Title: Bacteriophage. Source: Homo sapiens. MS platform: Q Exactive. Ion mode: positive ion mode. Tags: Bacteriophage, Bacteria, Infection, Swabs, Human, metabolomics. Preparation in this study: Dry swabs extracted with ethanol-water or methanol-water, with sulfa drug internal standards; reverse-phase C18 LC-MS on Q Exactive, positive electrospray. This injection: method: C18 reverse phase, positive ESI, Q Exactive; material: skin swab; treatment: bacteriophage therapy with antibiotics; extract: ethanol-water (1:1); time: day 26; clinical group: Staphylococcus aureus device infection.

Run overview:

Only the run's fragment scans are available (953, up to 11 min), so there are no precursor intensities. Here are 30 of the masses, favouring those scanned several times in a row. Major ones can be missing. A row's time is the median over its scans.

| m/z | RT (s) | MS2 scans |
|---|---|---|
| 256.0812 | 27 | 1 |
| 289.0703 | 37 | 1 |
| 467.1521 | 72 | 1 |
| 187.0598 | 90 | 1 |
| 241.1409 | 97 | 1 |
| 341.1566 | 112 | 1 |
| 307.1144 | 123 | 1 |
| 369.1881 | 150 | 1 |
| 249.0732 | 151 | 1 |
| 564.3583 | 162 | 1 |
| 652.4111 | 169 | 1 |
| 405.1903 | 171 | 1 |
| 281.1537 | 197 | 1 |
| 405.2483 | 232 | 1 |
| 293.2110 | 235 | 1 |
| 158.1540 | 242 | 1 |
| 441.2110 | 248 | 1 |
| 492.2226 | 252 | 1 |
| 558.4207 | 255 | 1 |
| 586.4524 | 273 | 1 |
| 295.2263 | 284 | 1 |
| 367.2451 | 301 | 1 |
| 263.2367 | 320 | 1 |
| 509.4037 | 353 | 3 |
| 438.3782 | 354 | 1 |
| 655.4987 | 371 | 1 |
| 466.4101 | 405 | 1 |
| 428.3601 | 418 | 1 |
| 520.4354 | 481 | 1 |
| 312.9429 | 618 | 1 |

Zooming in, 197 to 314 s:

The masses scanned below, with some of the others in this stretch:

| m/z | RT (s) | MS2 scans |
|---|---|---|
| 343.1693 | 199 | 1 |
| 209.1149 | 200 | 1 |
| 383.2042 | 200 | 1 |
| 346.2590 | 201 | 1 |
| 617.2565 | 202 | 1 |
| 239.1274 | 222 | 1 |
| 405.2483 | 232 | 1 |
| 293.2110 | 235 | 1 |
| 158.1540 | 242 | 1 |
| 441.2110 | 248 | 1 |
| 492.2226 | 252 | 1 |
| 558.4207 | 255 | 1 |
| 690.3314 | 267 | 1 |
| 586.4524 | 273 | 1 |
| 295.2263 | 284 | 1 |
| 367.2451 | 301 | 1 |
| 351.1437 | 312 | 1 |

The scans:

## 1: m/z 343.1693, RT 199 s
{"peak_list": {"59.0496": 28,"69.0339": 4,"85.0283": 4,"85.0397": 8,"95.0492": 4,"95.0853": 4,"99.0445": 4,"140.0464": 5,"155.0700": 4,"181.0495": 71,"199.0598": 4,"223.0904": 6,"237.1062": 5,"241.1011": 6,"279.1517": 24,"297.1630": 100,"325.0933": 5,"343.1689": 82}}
Ion formula probably C16H27N2O4S+.
Annotated peaks: 59.0496 C3H7O+; 69.0339 C4H5O+; 85.0283 C4H5O2+; 85.0397 C3H5N2O+; 95.0853 C7H11+; 99.0445 C5H7O2+; 155.0700 C8H11O3+; 181.0495 C9H9O4+; 223.0904 C11H15N2OS+; 237.1062 C12H17N2OS+; 241.1011 C11H17N2O2S+; 279.1517 C15H23N2OS+ loss of CH2O2 + H2O; 297.1630 C15H25N2O2S+ loss of CH2O2; 343.1689 C16H27N2O4S+ (precursor)

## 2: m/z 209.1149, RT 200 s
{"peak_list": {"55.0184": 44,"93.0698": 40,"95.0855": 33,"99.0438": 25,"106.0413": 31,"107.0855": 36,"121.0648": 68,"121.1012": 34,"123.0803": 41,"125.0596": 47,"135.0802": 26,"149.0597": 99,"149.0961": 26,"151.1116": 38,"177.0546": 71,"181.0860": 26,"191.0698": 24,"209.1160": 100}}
Ion formula probably C10H18NaO3+. The call may need more than this one scan.
Annotated peaks: 55.0184 C3H3O+; 93.0698 C7H9+; 95.0855 C7H11+; 99.0438 C5H7O2+; 107.0855 C8H11+; 121.0648 C8H9O+; 121.1012 C9H13+; 123.0803 C8H11O+; 125.0596 C7H9O2+; 135.0802 C9H11O+; 149.0961 C10H13O+; 151.1116 C10H15O+; 209.1160 C10H18NaO3+ (precursor)

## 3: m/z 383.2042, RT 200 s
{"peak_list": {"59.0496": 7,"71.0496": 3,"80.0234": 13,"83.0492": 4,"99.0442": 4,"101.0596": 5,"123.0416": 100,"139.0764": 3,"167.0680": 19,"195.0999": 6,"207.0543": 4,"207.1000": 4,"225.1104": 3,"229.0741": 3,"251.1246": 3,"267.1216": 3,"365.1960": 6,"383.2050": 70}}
Ion formula probably C18H32NaO7+.
Annotated peaks: 59.0496 C3H7O+; 83.0492 C5H7O+; 99.0442 C5H7O2+; 101.0596 C5H9O2+; 123.0416 C5H8NaO2+; 167.0680 C7H12NaO3+; 195.0999 C9H16NaO3+; 383.2050 C18H32NaO7+ (precursor)

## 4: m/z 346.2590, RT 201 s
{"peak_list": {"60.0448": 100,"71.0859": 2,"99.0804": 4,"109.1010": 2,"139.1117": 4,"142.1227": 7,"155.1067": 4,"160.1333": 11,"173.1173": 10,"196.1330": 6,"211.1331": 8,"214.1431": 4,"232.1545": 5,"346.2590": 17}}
Ion formula probably C18H36NO5+. A better scan would help confirm this.
Annotated peaks: 99.0804 C6H11O+; 139.1117 C9H15O+; 160.1333 C8H18NO2+; 173.1173 C9H17O3+; 232.1545 C11H22NO4+; 346.2590 C18H36NO5+ (precursor)

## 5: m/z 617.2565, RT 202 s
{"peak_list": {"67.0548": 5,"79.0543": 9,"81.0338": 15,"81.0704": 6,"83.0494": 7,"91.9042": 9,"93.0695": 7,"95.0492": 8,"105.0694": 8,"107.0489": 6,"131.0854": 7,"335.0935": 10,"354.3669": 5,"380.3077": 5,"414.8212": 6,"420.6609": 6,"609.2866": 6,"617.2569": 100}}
Ion formula probably C30H42NaO12+.
Annotated peaks: 67.0548 C5H7+; 79.0543 C6H7+; 81.0338 C5H5O+; 81.0704 C6H9+; 83.0494 C5H7O+; 93.0695 C7H9+; 95.0492 C6H7O+; 105.0694 C8H9+; 107.0489 C7H7O+; 131.0854 C10H11+; 617.2569 C30H42NaO12+ (precursor)

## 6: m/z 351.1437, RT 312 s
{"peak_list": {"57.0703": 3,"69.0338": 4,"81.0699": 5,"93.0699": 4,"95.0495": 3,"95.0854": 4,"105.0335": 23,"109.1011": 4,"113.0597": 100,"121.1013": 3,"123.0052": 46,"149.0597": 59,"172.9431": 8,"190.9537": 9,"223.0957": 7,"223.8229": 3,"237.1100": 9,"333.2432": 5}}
C18H23O7+; most likely C18H22O7 as [M+H]+. No structure assigned. Likely class: Benzene and substituted derivatives. A better scan would help confirm this.
Possible structures for C18H22O7 [M+H]+ (probability): C=C(C)C(=O)OCCOC(=O)CCOCCOC(=O)c1ccccc1 (in silico) 0.09; C=C(C)C(=O)OCCOCCOCCOC(=O)C(=O)c1ccccc1 0.06; none of these 0.85
Annotated peaks: 81.0699 C6H9+; 93.0699 C7H9+; 95.0854 C7H11+; 105.0335 C7H5O+; 109.1011 C8H13+; 113.0597 C6H9O2+; 149.0597 C9H9O2+; 223.0957 C12H15O4+

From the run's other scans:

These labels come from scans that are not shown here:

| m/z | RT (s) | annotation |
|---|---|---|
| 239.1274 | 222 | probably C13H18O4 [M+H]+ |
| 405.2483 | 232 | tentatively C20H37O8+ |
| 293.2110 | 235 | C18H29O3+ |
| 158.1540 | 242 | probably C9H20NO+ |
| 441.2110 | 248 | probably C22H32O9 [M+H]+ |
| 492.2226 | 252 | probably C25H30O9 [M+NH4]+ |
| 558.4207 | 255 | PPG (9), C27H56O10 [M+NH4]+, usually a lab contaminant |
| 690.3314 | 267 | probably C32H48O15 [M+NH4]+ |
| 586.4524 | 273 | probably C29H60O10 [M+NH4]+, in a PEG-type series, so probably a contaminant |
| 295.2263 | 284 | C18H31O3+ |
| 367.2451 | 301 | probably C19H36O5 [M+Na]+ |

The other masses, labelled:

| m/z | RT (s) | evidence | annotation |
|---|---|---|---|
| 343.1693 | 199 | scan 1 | tentatively C16H27N2O4S+ |
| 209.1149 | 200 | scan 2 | tentatively C10H18NaO3+ |
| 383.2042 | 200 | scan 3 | tentatively C18H32NaO7+ |
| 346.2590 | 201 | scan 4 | tentatively C18H36NO5+ |
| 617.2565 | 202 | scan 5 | tentatively C30H42NaO12+ |
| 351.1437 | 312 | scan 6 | probably C18H22O7 [M+H]+ |